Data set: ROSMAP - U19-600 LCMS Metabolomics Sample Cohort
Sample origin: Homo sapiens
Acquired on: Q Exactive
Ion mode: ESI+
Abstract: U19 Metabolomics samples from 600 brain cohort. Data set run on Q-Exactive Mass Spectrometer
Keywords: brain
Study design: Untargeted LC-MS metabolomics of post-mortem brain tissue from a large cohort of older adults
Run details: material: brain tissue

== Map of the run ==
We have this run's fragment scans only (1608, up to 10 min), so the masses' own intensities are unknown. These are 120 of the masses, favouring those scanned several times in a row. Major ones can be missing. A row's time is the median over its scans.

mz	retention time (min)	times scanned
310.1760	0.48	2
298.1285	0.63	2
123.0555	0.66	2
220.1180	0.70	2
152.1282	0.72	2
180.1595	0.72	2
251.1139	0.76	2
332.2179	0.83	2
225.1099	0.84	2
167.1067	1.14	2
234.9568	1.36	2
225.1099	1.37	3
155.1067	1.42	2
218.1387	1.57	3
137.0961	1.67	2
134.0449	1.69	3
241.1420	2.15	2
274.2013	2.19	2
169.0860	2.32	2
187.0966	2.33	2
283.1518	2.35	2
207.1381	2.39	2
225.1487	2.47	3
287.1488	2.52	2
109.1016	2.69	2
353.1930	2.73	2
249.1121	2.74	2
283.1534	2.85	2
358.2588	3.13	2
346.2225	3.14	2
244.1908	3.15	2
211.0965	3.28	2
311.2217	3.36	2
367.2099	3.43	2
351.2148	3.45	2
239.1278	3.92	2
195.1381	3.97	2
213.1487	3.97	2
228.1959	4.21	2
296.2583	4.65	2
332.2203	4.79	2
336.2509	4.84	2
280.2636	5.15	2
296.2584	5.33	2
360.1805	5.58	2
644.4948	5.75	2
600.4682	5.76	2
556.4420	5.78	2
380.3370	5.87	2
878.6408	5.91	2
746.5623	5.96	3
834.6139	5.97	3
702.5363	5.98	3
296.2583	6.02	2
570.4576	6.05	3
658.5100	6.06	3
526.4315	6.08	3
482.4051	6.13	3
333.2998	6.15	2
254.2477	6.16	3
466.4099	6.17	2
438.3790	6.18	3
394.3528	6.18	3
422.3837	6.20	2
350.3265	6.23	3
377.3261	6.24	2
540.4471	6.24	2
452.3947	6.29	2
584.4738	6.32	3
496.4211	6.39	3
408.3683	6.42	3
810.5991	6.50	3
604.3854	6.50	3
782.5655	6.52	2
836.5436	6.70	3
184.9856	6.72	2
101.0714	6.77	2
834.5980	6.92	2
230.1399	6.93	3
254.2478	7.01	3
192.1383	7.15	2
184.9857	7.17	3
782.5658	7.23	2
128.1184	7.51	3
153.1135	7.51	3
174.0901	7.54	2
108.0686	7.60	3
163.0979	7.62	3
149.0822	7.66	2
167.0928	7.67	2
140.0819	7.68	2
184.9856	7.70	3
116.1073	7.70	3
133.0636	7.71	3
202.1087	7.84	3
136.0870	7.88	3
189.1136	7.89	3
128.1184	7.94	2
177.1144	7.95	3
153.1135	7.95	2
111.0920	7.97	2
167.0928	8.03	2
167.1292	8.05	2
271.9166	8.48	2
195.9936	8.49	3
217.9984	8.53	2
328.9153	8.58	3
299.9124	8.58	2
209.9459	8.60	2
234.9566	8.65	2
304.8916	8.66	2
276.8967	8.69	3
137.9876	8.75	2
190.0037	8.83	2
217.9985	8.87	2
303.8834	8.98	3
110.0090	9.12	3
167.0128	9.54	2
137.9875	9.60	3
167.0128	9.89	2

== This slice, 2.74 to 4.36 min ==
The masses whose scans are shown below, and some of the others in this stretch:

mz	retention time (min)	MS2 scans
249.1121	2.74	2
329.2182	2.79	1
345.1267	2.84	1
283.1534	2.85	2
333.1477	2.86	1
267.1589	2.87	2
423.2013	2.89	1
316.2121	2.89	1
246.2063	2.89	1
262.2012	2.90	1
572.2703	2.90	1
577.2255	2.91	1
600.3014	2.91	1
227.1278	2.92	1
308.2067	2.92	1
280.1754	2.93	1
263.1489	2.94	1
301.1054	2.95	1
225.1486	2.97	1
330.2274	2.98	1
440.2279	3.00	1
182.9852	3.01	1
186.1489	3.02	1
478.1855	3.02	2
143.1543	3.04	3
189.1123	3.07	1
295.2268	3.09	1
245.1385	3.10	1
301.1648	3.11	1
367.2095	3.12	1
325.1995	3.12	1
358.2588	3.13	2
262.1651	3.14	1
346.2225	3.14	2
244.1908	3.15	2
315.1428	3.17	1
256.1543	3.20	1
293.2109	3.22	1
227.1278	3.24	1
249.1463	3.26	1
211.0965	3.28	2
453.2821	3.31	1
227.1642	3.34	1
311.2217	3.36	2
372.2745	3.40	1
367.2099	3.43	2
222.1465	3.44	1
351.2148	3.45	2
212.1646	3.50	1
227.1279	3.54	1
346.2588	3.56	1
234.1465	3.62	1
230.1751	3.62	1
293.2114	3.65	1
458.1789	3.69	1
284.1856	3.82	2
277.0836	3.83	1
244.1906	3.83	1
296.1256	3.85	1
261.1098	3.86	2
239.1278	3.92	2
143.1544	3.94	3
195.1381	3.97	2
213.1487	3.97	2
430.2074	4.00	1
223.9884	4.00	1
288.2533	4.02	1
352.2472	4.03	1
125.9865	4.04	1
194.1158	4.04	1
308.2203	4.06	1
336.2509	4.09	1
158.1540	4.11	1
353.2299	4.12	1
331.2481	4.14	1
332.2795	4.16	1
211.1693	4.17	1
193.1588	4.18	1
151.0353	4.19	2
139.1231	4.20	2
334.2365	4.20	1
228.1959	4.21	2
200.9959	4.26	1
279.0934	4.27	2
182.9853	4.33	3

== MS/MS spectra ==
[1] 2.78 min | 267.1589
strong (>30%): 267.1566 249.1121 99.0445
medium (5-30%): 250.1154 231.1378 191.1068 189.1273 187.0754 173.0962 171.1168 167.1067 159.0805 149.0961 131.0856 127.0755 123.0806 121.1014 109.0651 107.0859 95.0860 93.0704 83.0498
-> Small ions: 149.0961 C10H13O+, 131.0856 C10H11+, 127.0755 C7H11O2+, 123.0806 C8H11O+, 121.1014 C9H13+, 109.0651 C7H9O+, 107.0859 C8H11+, 99.0445 C5H7O2+, 95.0860 C7H11+, 93.0704 C7H9+, 83.0498 C5H7O+.

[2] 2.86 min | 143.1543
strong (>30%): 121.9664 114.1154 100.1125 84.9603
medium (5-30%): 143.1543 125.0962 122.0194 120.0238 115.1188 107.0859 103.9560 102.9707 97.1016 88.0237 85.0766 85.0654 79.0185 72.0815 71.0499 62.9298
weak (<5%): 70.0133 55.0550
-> C8H19N2+; most likely C8H18N2 as [M+H]+. No structure assigned.
Peaks:
- 55.0550 C4H7+ (C4H12N2 lost)
- 72.0815 C4H10N+ (C4H9N lost)
- 85.0766 C4H9N2+ (C4H10 lost)
- 97.1016 C7H13+ (CH6N2 lost)
- 100.1125 C6H14N+ (C2H5N lost)
- 143.1543 C8H19N2+ (precursor)

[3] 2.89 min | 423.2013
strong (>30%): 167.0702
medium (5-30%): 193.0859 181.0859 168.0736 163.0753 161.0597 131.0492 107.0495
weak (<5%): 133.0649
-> [M+H]+ of C22H30O8; best candidate, uncertain: 5,5'-Dimethoxysecoisolariciresinol, COc1cc(CC(CO)C(CO)Cc2cc(OC)c(O)c(OC)c2)cc(OC)c1O.
Peaks:
- 107.0495 C7H7O+
- 131.0492 C9H7O+
- 133.0649 C9H9O+
- 161.0597 C10H9O2+
- 163.0753 C10H11O2+
- 167.0702 C9H11O3+
- 181.0859 C10H13O3+
- 193.0859 C11H13O3+
Candidates for C22H30O8 [M+H]+, with the chance of each:
- 5,5'-Dimethoxysecoisolariciresinol, COc1cc(CC(CO)C(CO)Cc2cc(OC)c(O)c(OC)c2)cc(OC)c1O: 56%
- COc1cc(CC(O)C(O)CC(O)CCc2cc(OC)c(O)c(OC)c2)ccc1O: 4%
- none of these: 40%

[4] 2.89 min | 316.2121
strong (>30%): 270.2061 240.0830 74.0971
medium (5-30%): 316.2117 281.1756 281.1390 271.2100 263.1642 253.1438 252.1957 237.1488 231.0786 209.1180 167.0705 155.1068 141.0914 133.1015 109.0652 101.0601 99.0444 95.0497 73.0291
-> Ion formula C16H30NO5+; adduct and structure open.

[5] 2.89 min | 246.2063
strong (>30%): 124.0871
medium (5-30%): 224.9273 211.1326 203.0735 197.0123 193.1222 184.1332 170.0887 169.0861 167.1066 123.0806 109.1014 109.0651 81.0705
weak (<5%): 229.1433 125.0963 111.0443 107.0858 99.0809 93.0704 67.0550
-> Tentative composition C13H28NO3+. This scan alone may not settle the call.

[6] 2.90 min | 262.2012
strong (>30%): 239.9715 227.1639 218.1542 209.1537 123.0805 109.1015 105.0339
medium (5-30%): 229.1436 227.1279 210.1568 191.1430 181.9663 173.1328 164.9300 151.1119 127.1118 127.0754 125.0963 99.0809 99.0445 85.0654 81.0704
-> C13H28NO4+; most likely C13H24O4 as [M+NH4]+. No structure assigned.
Peaks:
- 81.0704 C6H9+
- 85.0654 C5H9O+
- 99.0445 C5H7O2+
- 99.0809 C6H11O+
- 105.0339 C7H5O+
- 109.1015 C8H13+
- 123.0805 C8H11O+
- 125.0963 C8H13O+
- 127.0754 C7H11O2+
- 127.1118 C8H15O+
- 151.1119 C10H15O+
- 173.1328 C13H17+
- 191.1430 C13H19O+
- 209.1537 C13H21O2+ (2 H2O + NH3 lost)
- 227.1639 C13H23O3+ (H2O + NH3 lost)

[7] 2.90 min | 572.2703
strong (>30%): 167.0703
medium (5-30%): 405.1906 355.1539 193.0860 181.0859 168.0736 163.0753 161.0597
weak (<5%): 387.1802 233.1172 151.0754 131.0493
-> Tentatively Ssioriside, COc1cc(CC(CO)C(COC2OCC(O)C(O)C2O)Cc2cc(OC)c(O)c(OC)c2)cc(OC)c1O or a related isomer (C27H38O12, [M+NH4]+). Class: Lignan glycosides.
Peaks:
- 131.0493 C9H7O+
- 151.0754 C9H11O2+
- 161.0597 C10H9O2+
- 163.0753 C10H11O2+
- 167.0703 C9H11O3+
- 181.0859 C10H13O3+
- 193.0860 C11H13O3+
- 233.1172 C14H17O3+

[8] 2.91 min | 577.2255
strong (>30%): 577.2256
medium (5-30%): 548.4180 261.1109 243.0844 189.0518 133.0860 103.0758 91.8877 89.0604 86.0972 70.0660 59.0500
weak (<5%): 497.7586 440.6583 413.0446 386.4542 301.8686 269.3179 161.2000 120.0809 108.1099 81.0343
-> Comes out with scan 7, and the two masses fit one molecule, C27H38O12, as [M+NH4]+ there and [M+Na]+ here. Going by this scan only: Small ions: 133.0860 C6H13O3+, 120.0809 C8H10N+, 103.0758 C5H11O2+, 89.0604 C4H9O2+, 86.0972 C5H12N+. Commonly read as 133.0860 (polyethylene glycol unit), 120.0809 (phenylalanine immonium), 89.0604 (polyethylene glycol unit), though other structures fit.

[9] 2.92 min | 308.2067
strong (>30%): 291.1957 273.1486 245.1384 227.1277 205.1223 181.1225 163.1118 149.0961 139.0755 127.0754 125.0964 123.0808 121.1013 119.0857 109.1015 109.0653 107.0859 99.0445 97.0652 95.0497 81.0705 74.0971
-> Ion formula C14H30NO6+; adduct and structure open. This scan alone may not settle the call.
Peaks:
- 81.0705 C6H9+
- 95.0497 C6H7O+
- 97.0652 C6H9O+
- 99.0445 C5H7O2+
- 107.0859 C8H11+
- 109.0653 C7H9O+
- 109.1015 C8H13+
- 119.0857 C9H11+
- 121.1013 C9H13+
- 123.0808 C8H11O+
- 125.0964 C8H13O+
- 127.0754 C7H11O2+
- 139.0755 C8H11O2+
- 149.0961 C10H13O+
- 163.1118 C11H15O+
- 181.1225 C11H17O2+
- 205.1223 C13H17O2+
- 227.1277 C12H19O4+
- 245.1384 C12H21O5+

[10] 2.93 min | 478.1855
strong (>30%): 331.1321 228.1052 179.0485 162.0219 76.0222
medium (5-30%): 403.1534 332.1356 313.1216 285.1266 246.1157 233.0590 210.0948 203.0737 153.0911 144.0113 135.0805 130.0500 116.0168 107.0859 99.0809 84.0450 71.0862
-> C19H32N3O9S+; most likely C19H31N3O9S as [M+H]+. No structure assigned. Class: Carboxylic acids and derivatives.
Peaks:
- 71.0862 C5H11+
- 76.0222 C2H6NS+
- 84.0450 C4H6NO+
- 99.0809 C6H11O+
- 107.0859 C8H11+
- 116.0168 C4H6NOS+
- 130.0500 C5H8NO3+
- 135.0805 C9H11O+
- 144.0113 C5H6NO2S+
- 153.0911 C9H13O2+
- 162.0219 C5H8NO3S+
- 179.0485 C5H11N2O3S+
- 203.0737 C9H15O3S+
- 210.0948 C11H16NOS+
- 228.1052 C11H18NO2S+
- 403.1534 C17H27N2O7S+ (C2H5NO2 lost)
Candidates for C19H31N3O9S [M+H]+, with the chance of each:
- CCCCCC(=O)C(CC(=O)O)SCC(NC(=O)CCC(N)C(=O)O)C(=O)NCC(=O)O (in silico): 5%
- NC(CCC(=O)NC(CSC1CC(=O)OC1CCCCCO)C(=O)NCC(=O)O)C(=O)O (in silico): 4%
- CCCCCC(=O)CC(SCC(NC(=O)CCC(N)C(=O)O)C(=O)NCC(=O)O)C(=O)O (in silico): 3%
- none of these: 88%

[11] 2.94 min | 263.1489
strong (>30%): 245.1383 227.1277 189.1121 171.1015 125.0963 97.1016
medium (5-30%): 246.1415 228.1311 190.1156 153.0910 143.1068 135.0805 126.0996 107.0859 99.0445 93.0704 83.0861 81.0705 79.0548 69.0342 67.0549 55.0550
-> Likely the lipid MG 9:1;O2 (C12H22O6, [M+H]+).
Peaks:
- 55.0550 C4H7+
- 67.0549 C5H7+
- 69.0342 C4H5O+
- 79.0548 C6H7+
- 81.0705 C6H9+
- 83.0861 C6H11+
- 93.0704 C7H9+
- 97.1016 C7H13+
- 99.0445 C5H7O2+
- 107.0859 C8H11+
- 125.0963 C8H13O+
- 135.0805 C9H11O+
- 143.1068 C8H15O2+
- 153.0910 C9H13O2+
- 171.1015 C9H15O3+ (C3H8O3 lost)
- 189.1121 C9H17O4+ (C3H6O2 lost)
- 227.1277 C12H19O4+ (2 H2O lost)
- 245.1383 C12H21O5+ (H2O lost)

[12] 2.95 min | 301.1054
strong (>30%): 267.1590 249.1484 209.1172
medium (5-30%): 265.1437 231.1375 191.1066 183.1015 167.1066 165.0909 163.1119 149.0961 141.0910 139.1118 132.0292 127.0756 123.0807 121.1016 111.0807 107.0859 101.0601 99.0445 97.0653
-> Comes out with scan 11, and together they fit one molecule, C12H22O6, as [M+H]+ there and [M+K]+ here. From this scan alone: Small ions: 163.1119 C11H15O+, 149.0961 C10H13O+, 141.0910 C8H13O2+, 139.1118 C9H15O+, 127.0756 C7H11O2+, 123.0807 C8H11O+, 121.1016 C9H13+, 111.0807 C7H11O+, 107.0859 C8H11+, 101.0601 C5H9O2+, 99.0445 C5H7O2+, 97.0653 C6H9O+.

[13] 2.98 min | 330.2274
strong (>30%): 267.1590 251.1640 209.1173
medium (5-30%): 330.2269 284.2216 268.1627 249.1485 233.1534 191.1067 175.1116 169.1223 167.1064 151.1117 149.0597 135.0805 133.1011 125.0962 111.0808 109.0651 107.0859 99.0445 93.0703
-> C17H32NO5+; most likely C17H28O5 as [M+NH4]+. No structure assigned.
Peaks:
- 93.0703 C7H9+
- 99.0445 C5H7O2+
- 107.0859 C8H11+
- 109.0651 C7H9O+
- 111.0808 C7H11O+
- 125.0962 C8H13O+
- 133.1011 C10H13+
- 135.0805 C9H11O+
- 149.0597 C9H9O2+
- 151.1117 C10H15O+
- 167.1064 C10H15O2+
- 169.1223 C10H17O2+
- 175.1116 C12H15O+
- 233.1534 C15H21O2+
- 249.1485 C15H21O3+
- 251.1640 C15H23O3+
- 267.1590 C15H23O4+
- 330.2269 C17H32NO5+ (precursor)
Candidates for C17H28O5 [M+NH4]+, with the chance of each:
- Arteether, CCOC1OC2OC3(C)CCC4C(C)CCC(C1C)C24OO3: 23%
- none of these: 77%

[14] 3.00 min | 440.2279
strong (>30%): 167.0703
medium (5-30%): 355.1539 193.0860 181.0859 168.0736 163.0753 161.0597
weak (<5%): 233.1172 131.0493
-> [M+NH4]+ of C22H30O8; best candidate, uncertain: 5,5'-Dimethoxysecoisolariciresinol, COc1cc(CC(CO)C(CO)Cc2cc(OC)c(O)c(OC)c2)cc(OC)c1O. Class: Dibenzylbutane lignans.
Peaks:
- 131.0493 C9H7O+
- 161.0597 C10H9O2+
- 163.0753 C10H11O2+
- 167.0703 C9H11O3+
- 181.0859 C10H13O3+
- 193.0860 C11H13O3+
- 233.1172 C14H17O3+
Candidates for C22H30O8 [M+NH4]+, with the chance of each:
- 5,5'-Dimethoxysecoisolariciresinol, COc1cc(CC(CO)C(CO)Cc2cc(OC)c(O)c(OC)c2)cc(OC)c1O: 54%
- none of these: 46%

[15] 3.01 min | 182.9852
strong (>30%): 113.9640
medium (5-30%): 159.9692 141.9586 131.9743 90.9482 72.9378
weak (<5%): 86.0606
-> Reads as inorganic or metal-containing ion.

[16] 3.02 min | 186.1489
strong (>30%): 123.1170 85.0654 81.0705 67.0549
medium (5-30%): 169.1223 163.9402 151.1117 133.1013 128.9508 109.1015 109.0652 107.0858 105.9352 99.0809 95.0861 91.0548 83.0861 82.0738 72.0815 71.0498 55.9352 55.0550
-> C10H20NO2+; most likely C10H16O2 as [M+NH4]+. No structure assigned.
Peaks:
- 55.0550 C4H7+
- 67.0549 C5H7+
- 71.0498 C4H7O+
- 81.0705 C6H9+
- 83.0861 C6H11+
- 85.0654 C5H9O+
- 91.0548 C7H7+
- 95.0861 C7H11+ (C3H9NO2 lost)
- 99.0809 C6H11O+ (C4H9NO lost)
- 107.0858 C8H11+
- 109.0652 C7H9O+
- 109.1015 C8H13+ (C2H7NO2 lost)
- 123.1170 C9H15+ (CH5NO2 lost)
- 133.1013 C10H13+ (2 H2O + NH3 lost)
- 151.1117 C10H15O+ (H2O + NH3 lost)
- 169.1223 C10H17O2+ (NH3 lost)

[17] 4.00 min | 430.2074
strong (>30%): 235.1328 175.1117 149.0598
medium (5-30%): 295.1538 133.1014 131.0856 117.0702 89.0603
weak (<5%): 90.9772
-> C20H32NO9+; most likely C20H28O9 as [M+NH4]+. No structure assigned. Class: Benzene and substituted derivatives. This scan alone may not settle the call.
Peaks:
- 89.0603 C4H9O2+
- 117.0702 C9H9+
- 131.0856 C10H11+
- 133.1014 C10H13+
- 149.0598 C9H9O2+
- 175.1117 C12H15O+
- 235.1328 C14H19O3+
Candidates for C20H28O9 [M+NH4]+, with the chance of each:
- O=C(CCCC(=O)OCCOCCOC(=O)c1ccccc1)OCCOCCO (in silico): 11%
- none of these: 89%

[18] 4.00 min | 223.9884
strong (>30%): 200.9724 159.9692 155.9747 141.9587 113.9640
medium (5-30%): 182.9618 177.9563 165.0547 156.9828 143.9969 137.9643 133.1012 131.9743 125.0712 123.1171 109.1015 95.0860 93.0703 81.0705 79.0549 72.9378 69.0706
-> Reads as inorganic or metal-containing ion.

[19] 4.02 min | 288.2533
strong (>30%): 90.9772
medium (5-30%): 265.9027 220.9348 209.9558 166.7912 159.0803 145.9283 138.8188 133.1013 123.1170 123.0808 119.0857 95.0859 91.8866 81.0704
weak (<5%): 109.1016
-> Tentative composition C16H34NO3+. This scan alone may not settle the call. Much of the strong signal is not assigned to this ion.

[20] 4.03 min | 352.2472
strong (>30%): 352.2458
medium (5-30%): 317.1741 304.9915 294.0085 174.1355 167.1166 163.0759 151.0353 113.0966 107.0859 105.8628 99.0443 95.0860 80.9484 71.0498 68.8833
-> Tentative composition C18H35NNaO4+. Another ion of the same compound would help confirm this.

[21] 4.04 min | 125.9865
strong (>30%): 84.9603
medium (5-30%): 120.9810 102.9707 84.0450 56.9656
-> Probably not a sample metabolite as such: calcium adduct ion, CaC3H4NO2+.

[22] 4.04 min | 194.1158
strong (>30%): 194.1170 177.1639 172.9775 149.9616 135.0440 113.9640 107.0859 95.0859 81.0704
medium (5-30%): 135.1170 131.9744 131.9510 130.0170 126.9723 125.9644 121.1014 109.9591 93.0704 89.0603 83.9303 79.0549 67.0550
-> Reads as inorganic or metal-containing ion. This scan alone may not settle the call.

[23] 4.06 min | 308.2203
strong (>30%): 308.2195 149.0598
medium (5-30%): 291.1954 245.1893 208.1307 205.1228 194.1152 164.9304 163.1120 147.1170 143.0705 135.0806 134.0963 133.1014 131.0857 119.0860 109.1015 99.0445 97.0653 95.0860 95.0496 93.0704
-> Tentative composition C16H31NNaO3+. This scan alone may not settle the call.
Peaks:
- 93.0704 C7H9+
- 95.0496 C6H7O+
- 95.0860 C7H11+
- 97.0653 C6H9O+
- 99.0445 C5H7O2+
- 109.1015 C8H13+
- 119.0860 C9H11+
- 131.0857 C10H11+
- 133.1014 C10H13+
- 134.0963 C9H12N+
- 135.0806 C9H11O+
- 143.0705 C7H11O3+
- 147.1170 C11H15+
- 163.1120 C11H15O+
- 194.1152 C9H17NNaO2+
- 208.1307 C10H19NNaO2+
- 245.1893 C15H26NaO+ (CH5NO2 lost)
- 308.2195 C16H31NNaO3+ (precursor)
Candidates for C16H31NO3 [M+Na]+, with the chance of each:
- Gly-C14:0, CCCCCCCCCCCCCC(=O)NCC(=O)O: 10%
- none of these: 90%

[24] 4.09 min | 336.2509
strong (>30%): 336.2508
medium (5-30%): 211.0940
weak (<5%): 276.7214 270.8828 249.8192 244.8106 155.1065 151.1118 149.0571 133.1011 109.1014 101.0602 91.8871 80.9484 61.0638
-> Ion formula C18H35NNaO3+; adduct and structure open. Another ion of the same compound would help confirm this.

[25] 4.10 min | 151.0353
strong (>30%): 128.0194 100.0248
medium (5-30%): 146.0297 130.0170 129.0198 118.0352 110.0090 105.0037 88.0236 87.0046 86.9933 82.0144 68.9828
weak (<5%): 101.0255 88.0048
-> Probably not a sample metabolite as such: magnesium adduct ion, MgC5H7N2O2+.

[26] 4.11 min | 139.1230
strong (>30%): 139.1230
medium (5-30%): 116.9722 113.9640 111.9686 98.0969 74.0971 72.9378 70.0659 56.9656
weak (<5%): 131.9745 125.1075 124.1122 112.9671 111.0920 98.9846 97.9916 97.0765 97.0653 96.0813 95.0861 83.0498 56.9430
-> Tentative composition C8H15N2+. The call may need more than this one scan.

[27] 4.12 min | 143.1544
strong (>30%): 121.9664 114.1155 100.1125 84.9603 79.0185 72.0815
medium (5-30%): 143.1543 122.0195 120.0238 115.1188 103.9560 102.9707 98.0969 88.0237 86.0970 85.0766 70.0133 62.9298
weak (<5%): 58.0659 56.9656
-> C8H19N2+; most likely C8H18N2 as [M+H]+. No structure assigned.
Peaks:
- 58.0659 C3H8N+ (C5H11N lost)
- 72.0815 C4H10N+ (C4H9N lost)
- 85.0766 C4H9N2+ (C4H10 lost)
- 86.0970 C5H12N+ (C3H7N lost)
- 98.0969 C6H12N+ (C2H7N lost)
- 100.1125 C6H14N+ (C2H5N lost)
- 143.1543 C8H19N2+ (precursor)

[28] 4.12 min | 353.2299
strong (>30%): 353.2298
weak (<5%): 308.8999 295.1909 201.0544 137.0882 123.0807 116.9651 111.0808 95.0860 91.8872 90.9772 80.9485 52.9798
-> Ion formula C18H34NaO5+; adduct and structure open. Another ion of the same compound would help confirm this.

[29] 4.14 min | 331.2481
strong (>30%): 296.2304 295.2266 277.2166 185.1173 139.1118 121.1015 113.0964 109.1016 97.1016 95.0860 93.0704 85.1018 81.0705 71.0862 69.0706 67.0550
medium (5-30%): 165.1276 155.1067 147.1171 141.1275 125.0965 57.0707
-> C18H35O5+; most likely C18H34O5 as [M+H]+. No structure assigned.
Peaks:
- 57.0707 C4H9+
- 67.0550 C5H7+
- 69.0706 C5H9+
- 71.0862 C5H11+
- 81.0705 C6H9+
- 85.1018 C6H13+
- 93.0704 C7H9+
- 95.0860 C7H11+
- 97.1016 C7H13+
- 109.1016 C8H13+
- 113.0964 C7H13O+
- 121.1015 C9H13+
- 125.0965 C8H13O+
- 139.1118 C9H15O+
- 141.1275 C9H17O+
- 147.1171 C11H15+
- 155.1067 C9H15O2+
- 165.1276 C11H17O+
- 185.1173 C10H17O3+
- 277.2166 C18H29O2+ (3 H2O lost)

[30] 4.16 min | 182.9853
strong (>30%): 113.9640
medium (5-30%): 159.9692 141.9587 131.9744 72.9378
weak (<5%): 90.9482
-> Reads as inorganic or metal-containing ion.

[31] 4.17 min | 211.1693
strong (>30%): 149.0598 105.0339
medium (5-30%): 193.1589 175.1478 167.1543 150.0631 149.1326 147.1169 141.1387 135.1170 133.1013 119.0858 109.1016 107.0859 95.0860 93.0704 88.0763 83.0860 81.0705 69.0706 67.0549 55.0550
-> C13H23O2+; most likely C13H22O2 as [M+H]+. No structure assigned.

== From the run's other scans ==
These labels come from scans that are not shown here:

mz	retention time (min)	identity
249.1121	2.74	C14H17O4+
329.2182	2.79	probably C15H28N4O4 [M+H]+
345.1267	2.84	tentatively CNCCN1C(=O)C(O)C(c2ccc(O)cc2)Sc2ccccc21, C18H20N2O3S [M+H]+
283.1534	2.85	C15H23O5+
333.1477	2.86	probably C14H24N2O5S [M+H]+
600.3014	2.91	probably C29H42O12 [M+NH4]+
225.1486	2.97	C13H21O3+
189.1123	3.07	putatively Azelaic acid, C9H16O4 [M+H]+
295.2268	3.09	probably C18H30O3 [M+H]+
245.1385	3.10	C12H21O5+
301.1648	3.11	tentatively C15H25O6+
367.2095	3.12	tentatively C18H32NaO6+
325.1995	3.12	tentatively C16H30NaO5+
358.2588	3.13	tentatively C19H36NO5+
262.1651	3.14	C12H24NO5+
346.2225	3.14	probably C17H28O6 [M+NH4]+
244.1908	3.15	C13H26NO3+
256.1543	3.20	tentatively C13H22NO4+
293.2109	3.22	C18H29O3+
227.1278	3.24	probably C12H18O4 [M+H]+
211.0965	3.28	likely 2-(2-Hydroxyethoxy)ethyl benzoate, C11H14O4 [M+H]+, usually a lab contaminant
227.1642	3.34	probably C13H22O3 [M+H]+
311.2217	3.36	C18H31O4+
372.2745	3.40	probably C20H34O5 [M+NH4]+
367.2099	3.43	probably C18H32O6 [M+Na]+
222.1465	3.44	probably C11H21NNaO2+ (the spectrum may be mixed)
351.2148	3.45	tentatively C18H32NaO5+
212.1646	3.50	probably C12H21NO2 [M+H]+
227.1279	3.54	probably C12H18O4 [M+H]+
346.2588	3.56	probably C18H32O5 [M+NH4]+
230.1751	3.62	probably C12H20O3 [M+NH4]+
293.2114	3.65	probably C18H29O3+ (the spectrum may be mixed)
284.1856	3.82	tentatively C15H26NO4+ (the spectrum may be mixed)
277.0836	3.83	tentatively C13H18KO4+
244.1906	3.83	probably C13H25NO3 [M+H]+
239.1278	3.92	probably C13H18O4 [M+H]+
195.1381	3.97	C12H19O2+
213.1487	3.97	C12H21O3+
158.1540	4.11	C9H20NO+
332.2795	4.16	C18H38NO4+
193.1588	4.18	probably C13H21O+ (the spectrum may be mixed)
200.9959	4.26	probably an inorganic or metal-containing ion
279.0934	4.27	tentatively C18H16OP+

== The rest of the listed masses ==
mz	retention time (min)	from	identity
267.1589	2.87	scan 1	unassigned
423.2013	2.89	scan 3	tentatively 5,5'-Dimethoxysecoisolariciresinol, C22H30O8 [M+H]+
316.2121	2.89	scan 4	probably C16H30NO5+
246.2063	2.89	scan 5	tentatively C13H28NO3+
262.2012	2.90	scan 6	probably C13H24O4 [M+NH4]+
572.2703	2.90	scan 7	tentatively Ssioriside or an isomer, C27H38O12 [M+NH4]+
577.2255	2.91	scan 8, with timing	probably [M+Na]+ of the molecule that gives 572.2703 (tentatively Ssioriside or an isomer)
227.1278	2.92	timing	probably [M+H-2H2O]+ of the molecule that gives 263.1489 (likely MG 9:1;O2)
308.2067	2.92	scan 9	probably C14H30NO6+
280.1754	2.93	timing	probably [M+NH4]+ of the molecule that gives 263.1489 (likely MG 9:1;O2)
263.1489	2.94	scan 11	likely MG 9:1;O2, C12H22O6 [M+H]+
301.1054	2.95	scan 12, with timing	probably [M+K]+ of the molecule that gives 263.1489 (likely MG 9:1;O2)
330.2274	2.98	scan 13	probably C17H28O5 [M+NH4]+
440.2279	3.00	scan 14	tentatively 5,5'-Dimethoxysecoisolariciresinol, C22H30O8 [M+NH4]+
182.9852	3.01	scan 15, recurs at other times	probably an inorganic or metal-containing ion (perhaps background, or a peak's tail)
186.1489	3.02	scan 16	probably C10H16O2 [M+NH4]+
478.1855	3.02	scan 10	probably C19H31N3O9S [M+H]+
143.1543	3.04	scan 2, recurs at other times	probably C8H18N2 [M+H]+ (perhaps background, or a peak's tail)
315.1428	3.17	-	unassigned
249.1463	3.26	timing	probably [M+Na]+ of the molecule that gives 227.1642 (C13H22O3)
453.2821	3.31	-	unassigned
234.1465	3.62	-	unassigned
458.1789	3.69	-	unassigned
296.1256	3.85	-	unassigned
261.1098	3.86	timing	probably [M+Na]+ of the molecule that gives 239.1278 (C13H18O4)
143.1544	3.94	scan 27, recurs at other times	probably C8H18N2 [M+H]+ (perhaps background, or a peak's tail)
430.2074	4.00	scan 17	probably C20H28O9 [M+NH4]+
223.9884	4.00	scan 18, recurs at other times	probably an inorganic or metal-containing ion (perhaps background, or a peak's tail)
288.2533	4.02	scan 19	tentatively C16H34NO3+ (the spectrum may be mixed)
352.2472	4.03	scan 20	tentatively C18H35NNaO4+
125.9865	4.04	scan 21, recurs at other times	probably a calcium adduct ion (perhaps background, or a peak's tail)
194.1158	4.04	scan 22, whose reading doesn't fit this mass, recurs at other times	unassigned (perhaps background, or a peak's tail)
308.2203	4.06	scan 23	tentatively C16H31NNaO3+
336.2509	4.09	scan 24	probably C18H35NNaO3+
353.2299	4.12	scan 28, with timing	probably [M+Na]+ of the molecule that gives 331.2481 (C18H34O5)
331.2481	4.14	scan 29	probably C18H34O5 [M+H]+
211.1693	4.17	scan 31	probably C13H22O2 [M+H]+
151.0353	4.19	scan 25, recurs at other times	probably a magnesium adduct ion (perhaps background, or a peak's tail)
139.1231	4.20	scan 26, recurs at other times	tentatively C8H15N2+ (perhaps background, or a peak's tail)
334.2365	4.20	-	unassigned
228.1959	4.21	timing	probably [M+NH4]+ of the molecule that gives 211.1693 (C13H22O2)
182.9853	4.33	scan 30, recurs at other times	probably an inorganic or metal-containing ion (perhaps background, or a peak's tail)

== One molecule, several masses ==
- At 2.90 min, 2 masses probably come from one molecule, tentatively Ssioriside or an isomer (C27H38O12): 572.2703 [M+NH4]+ and 577.2255 [M+Na]+.
- At 2.94 min, 4 masses probably come from one molecule, likely MG 9:1;O2 (C12H22O6): 263.1489 [M+H]+, 280.1754 [M+NH4]+, 301.1054 [M+K]+ and 227.1278 [M+H-2H2O]+.
- At 3.34 min, 2 masses probably come from one molecule, C13H22O3: 227.1642 [M+H]+ and 249.1463 [M+Na]+.
- At 3.92 min, 2 masses probably come from one molecule, C13H18O4: 239.1278 [M+H]+ and 261.1098 [M+Na]+.
- At 4.14 min, 2 masses probably come from one molecule, C18H34O5: 331.2481 [M+H]+ and 353.2299 [M+Na]+.
- At 4.17 min, 2 masses probably come from one molecule, C13H22O2: 211.1693 [M+H]+ and 228.1959 [M+NH4]+.